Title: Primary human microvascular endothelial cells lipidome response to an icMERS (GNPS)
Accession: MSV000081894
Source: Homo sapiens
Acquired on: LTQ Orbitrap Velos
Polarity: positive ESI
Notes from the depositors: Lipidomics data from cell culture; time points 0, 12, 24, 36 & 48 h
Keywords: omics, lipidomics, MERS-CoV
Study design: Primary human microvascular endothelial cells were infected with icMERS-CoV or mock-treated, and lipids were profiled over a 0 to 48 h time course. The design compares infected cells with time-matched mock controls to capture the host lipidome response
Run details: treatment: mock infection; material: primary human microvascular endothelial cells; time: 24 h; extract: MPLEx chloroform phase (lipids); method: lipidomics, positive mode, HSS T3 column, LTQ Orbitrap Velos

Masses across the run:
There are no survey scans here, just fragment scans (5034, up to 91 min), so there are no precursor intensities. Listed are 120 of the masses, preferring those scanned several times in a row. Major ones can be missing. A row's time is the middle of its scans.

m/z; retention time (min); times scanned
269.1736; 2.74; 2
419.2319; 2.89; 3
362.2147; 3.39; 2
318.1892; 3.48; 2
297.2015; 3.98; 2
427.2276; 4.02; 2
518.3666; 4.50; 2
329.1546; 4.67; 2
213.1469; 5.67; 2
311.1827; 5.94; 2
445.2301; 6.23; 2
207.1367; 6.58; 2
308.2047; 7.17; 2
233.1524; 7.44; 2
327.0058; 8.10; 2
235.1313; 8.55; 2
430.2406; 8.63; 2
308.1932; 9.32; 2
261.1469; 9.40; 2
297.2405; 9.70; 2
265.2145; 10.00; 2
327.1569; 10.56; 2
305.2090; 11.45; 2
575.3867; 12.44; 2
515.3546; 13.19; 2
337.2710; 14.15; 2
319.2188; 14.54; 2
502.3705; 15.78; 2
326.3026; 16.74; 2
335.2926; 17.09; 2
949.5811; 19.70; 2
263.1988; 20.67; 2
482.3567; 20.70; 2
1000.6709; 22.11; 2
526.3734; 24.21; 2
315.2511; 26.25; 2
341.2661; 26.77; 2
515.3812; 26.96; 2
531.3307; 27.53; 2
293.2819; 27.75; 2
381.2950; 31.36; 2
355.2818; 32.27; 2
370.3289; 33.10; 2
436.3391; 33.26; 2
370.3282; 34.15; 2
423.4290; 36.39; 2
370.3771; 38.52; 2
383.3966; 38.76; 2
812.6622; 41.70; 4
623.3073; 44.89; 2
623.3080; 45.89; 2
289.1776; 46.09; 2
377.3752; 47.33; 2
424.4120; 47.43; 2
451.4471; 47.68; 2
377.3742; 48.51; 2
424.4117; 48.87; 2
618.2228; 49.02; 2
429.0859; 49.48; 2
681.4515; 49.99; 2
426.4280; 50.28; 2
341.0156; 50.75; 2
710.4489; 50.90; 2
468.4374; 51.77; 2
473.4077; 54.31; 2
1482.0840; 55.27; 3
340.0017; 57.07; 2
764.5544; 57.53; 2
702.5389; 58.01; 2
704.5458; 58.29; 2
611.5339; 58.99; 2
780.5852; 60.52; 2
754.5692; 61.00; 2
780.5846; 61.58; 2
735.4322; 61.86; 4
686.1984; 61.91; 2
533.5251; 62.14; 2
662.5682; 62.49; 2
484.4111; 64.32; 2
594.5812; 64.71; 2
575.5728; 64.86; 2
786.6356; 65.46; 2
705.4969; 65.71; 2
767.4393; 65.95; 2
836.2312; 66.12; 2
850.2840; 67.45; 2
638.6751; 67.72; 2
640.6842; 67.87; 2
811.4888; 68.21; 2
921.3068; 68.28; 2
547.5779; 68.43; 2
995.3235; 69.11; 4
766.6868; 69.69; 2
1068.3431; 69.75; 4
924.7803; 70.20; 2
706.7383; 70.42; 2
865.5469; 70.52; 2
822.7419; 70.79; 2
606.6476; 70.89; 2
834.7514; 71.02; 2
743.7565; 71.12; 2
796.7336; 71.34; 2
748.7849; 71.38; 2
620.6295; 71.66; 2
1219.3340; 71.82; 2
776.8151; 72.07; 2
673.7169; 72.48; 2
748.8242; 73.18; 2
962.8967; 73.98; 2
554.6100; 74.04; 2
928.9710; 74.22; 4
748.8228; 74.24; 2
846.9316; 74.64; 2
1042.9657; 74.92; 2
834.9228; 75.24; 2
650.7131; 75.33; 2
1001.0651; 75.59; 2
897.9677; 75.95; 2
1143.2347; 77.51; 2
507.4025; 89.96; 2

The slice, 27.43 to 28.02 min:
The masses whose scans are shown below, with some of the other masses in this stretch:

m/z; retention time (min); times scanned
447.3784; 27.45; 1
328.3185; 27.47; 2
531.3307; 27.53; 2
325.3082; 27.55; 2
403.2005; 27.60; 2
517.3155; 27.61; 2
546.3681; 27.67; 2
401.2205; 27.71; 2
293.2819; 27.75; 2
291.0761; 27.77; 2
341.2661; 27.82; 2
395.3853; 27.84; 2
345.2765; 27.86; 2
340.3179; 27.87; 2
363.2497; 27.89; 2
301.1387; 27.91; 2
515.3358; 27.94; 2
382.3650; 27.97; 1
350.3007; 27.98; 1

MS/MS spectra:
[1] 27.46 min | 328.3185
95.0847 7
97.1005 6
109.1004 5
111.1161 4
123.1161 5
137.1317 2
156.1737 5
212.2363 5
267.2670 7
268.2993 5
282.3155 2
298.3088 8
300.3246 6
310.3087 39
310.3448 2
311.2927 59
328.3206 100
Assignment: Tentatively NAE 18:0, CCCCCCCCCCCCCCCCCC(=O)NCCO or a related isomer (C20H41NO2, [M+H]+). Class: Organonitrogen compounds.
Annotated peaks:
  95.0847 C7H11+
  97.1005 C7H13+
  109.1004 C8H13+
  111.1161 C8H15+
  123.1161 C9H15+
  156.1737 C10H22N+ (C10H20O2 lost)
  212.2363 C14H30N+ (C6H12O2 lost)
  267.2670 C18H35O+ (C2H7NO lost)
  268.2993 C18H38N+ (C2H4O2 lost)
  298.3088 C19H40NO+ (CH2O lost)
  300.3246 C19H42NO+ (CO lost)
  310.3087 C20H40NO+ (H2O lost)
  311.2927 C20H39O2+ (NH3 lost)
  328.3206 C20H42NO2+ precursor

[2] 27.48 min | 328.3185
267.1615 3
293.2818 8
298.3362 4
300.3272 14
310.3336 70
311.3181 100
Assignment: Ion formula C20H42NO2+; adduct and structure open. A better scan would help confirm this.

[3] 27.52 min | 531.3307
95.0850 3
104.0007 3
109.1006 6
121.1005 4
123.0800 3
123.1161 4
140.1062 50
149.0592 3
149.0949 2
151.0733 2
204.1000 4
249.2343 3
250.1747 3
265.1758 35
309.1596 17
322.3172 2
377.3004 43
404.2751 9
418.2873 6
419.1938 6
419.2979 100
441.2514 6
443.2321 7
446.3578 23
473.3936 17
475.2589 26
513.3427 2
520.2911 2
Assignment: By mass alone: 140.1062 C8H14NO+, 109.1006 C8H13+.

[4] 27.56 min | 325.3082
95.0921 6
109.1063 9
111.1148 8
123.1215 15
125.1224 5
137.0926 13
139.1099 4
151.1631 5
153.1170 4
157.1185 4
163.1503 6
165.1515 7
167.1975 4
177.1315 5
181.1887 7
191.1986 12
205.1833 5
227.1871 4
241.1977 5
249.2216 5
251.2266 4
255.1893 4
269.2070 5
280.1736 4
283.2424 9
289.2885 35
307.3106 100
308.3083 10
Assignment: Ion formula C21H41O2+; adduct and structure open. A better scan would help confirm this. Some main peaks are unassigned, so the spectrum may be mixed.

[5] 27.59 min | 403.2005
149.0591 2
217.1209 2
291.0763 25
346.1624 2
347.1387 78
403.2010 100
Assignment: Tentative composition C23H32O4P+.
Annotated peaks:
  291.0763 C15H16O4P+ (C8H16 lost)
  347.1387 C19H24O4P+ (C4H8 lost)
  403.2010 C23H32O4P+ precursor
Ranked candidates for C23H31O4P [M+H]+:
  Cc1cc2c(c(C(C)(C)C)c1)OP(=O)(O)Oc1c(cc(C)cc1C(C)(C)C)C2 (46%)
  not listed (54%)

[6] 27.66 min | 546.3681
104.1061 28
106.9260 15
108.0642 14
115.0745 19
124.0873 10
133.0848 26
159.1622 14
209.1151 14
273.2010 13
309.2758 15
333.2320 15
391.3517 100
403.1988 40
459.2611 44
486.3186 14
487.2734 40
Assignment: By mass alone: 115.0745 C6H11O2+, 108.0642 C3H10NO3+, 104.1061 C5H14NO+. Often a marker: 104.1061 (choline); isomers are possible.

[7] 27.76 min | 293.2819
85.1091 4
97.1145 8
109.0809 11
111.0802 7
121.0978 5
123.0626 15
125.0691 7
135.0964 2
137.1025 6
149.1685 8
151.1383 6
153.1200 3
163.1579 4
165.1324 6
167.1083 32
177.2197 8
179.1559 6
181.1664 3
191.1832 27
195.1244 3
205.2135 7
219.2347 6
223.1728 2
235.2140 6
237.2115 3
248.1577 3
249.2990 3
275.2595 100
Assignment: Ion formula C20H37O+; adduct and structure open. A better scan would help confirm this. Some main peaks are unassigned, so the spectrum may be mixed.

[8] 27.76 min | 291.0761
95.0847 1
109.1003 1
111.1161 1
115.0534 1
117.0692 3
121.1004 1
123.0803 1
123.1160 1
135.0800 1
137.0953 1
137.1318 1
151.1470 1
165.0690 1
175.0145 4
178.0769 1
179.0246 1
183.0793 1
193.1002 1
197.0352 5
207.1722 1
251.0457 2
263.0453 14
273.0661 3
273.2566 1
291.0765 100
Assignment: Precursor loses H2O to 273.0661, C2H4 to 263.0453. Candidate ion formulas, none certain: C15H16O4P+, score 0.65; C16H16ClO3+, score 0.33. If right, neutral C15H15O4P, [M+H]+. Assuming C15H16O4P+: fragment formulas: 273.0661 C15H14O3P+, 263.0453 C13H12O4P+, 251.0457 C12H12O4P+, 197.0352 C9H10O3P+, 183.0793 C13H11O+, 175.0145 C6H8O4P+, 165.0690 C13H9+, 137.0953 C9H13O+, 135.0800 C9H11O+, 117.0692 C9H9+, 115.0534 C9H7+, 95.0847 C7H11+.

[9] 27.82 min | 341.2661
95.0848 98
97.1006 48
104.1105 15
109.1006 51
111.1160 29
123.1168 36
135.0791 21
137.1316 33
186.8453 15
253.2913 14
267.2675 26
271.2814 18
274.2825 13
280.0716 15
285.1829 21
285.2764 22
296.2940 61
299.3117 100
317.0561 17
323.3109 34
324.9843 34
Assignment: Tentative composition C20H37O4+. A better scan would help confirm this.
Annotated peaks:
  95.0848 C7H11+
  97.1006 C7H13+
  109.1006 C8H13+
  111.1160 C8H15+
  123.1168 C9H15+
  135.0791 C9H11O+
  137.1316 C10H17+
  267.2675 C18H35O+ (C2H2O3 lost)
  285.2764 C18H37O2+ (C2O2 lost)

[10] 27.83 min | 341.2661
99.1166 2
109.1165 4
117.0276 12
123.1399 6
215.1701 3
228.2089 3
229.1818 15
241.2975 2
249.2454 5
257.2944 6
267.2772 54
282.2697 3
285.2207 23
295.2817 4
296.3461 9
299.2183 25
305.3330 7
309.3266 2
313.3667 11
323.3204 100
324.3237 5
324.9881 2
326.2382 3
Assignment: Ion formula C20H37O4+; adduct and structure open. A better scan would help confirm this.

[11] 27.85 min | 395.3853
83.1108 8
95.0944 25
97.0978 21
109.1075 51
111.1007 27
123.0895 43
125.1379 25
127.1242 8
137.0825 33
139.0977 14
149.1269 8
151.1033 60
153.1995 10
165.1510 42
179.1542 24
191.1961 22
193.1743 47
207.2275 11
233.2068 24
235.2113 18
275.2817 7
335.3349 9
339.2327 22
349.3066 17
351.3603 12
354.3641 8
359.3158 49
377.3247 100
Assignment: Ion formula C26H51O2+; adduct and structure open. A better scan would help confirm this. Some main peaks are unassigned, so the spectrum may be mixed.

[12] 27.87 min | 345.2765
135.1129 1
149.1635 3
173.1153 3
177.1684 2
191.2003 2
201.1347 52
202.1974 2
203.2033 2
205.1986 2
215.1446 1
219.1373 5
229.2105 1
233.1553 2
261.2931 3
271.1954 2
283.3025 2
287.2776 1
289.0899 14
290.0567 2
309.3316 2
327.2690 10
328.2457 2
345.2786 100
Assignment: Ion formula C23H37O2+; adduct and structure open. A better scan would help confirm this.

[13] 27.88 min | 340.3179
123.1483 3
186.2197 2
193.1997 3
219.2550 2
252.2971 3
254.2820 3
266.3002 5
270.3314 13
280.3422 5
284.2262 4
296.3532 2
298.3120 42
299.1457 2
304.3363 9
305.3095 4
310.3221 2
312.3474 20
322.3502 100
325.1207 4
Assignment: Tentative composition C21H42NO2+.

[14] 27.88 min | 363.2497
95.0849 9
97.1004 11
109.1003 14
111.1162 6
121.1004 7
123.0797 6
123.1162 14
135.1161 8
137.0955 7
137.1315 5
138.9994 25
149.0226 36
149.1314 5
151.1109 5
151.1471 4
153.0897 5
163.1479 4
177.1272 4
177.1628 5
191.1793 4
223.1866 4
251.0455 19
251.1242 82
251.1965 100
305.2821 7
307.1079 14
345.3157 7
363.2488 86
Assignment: Tentatively Bis(2-ethylhexyl), CCCCC(CC)COC(=O)C=CC(=O)OCC(CC)CCCC or a related isomer (C20H36O4, [M+Na]+). Class: Fatty Acyls.
Annotated peaks:
  95.0849 C7H11+
  97.1004 C7H13+
  109.1003 C8H13+
  111.1162 C8H15+
  121.1004 C9H13+
  123.0797 C8H11O+
  123.1162 C9H15+
  135.1161 C10H15+
  137.0955 C9H13O+
  137.1315 C10H17+
  138.9994 C4H4NaO4+
  149.1314 C11H17+
  151.1109 C10H15O+
  151.1471 C11H19+
  153.0897 C9H13O2+
  177.1272 C12H17O+
  177.1628 C13H21+ (C7H15NaO4 lost)
  251.1242 C12H20NaO4+ (C8H16 lost)
  251.1965 C14H28NaO2+ (C6H8O2 lost)
  363.2488 C20H36NaO4+ precursor
Ranked candidates for C20H36O4 [M+Na]+:
  Bis(2-ethylhexyl), CCCCC(CC)COC(=O)C=CC(=O)OCC(CC)CCCC (34%)
  2-Butenedioic acid (2Z)-, dioctyl ester, CCCCCCCCOC(=O)C=CC(=O)OCCCCCCCC (7%)
  bis(6-methylheptyl) (Z)-but-2-enedioate, CC(C)CCCCCOC(=O)C=CC(=O)OCCCCCC(C)C (3%)
  not listed (56%)

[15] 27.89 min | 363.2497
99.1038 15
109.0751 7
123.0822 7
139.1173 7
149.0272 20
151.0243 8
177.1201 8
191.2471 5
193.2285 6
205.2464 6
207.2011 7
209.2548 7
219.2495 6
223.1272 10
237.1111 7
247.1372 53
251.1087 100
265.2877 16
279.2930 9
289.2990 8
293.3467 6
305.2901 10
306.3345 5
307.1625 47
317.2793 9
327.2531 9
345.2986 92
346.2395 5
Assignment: Ion formula C20H36NaO4+; adduct and structure open. A better scan would help confirm this.

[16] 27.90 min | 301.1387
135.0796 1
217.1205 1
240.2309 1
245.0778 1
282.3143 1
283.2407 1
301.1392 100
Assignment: Ion formula C16H22NaO4+; adduct and structure open.

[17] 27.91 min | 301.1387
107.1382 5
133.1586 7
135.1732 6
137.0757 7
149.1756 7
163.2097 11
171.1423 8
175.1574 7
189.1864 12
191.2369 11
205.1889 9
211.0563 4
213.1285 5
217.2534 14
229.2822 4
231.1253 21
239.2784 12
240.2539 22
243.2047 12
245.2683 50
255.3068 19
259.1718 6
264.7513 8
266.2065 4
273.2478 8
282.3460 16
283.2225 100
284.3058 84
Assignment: Ion formula C16H22NaO4+; adduct and structure open. A better scan would help confirm this.

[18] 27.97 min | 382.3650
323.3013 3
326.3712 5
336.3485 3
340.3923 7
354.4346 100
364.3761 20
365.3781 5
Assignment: Tentative composition C24H48NO2+. A better scan would help confirm this. Some main peaks are unassigned, so the spectrum may be mixed.

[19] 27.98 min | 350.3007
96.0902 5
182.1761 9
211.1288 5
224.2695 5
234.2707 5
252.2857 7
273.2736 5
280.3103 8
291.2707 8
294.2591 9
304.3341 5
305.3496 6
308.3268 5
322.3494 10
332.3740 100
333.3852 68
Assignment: Ion formula C20H41NNaO2+; adduct and structure open. This ion alone may not settle the call.

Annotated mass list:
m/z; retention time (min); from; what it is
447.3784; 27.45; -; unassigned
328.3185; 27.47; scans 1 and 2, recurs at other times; tentatively NAE 18:0 or an isomer, C20H41NO2 [M+H]+ (perhaps background, or a peak's tail)
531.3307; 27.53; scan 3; unassigned
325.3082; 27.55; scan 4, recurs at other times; probably C21H41O2+ (the spectrum may be mixed) (perhaps background, or a peak's tail)
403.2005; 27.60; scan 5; tentatively C23H32O4P+
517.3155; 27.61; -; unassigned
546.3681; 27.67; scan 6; unassigned
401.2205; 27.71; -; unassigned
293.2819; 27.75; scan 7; probably C20H37O+ (the spectrum may be mixed)
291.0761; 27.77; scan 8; unassigned
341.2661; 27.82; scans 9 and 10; tentatively C20H37O4+
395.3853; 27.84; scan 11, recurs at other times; probably C26H51O2+ (the spectrum may be mixed) (perhaps background, or a peak's tail)
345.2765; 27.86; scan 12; probably C23H37O2+
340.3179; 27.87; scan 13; tentatively C21H42NO2+
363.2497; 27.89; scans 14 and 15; tentatively Bis(2-ethylhexyl) or an isomer, C20H36O4 [M+Na]+, usually a lab contaminant
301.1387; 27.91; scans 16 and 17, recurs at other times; probably C16H22NaO4+ (perhaps background, or a peak's tail)
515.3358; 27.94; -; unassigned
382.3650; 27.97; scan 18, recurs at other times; tentatively C24H48NO2+ (the spectrum may be mixed) (perhaps background, or a peak's tail)
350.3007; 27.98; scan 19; probably C20H41NNaO2+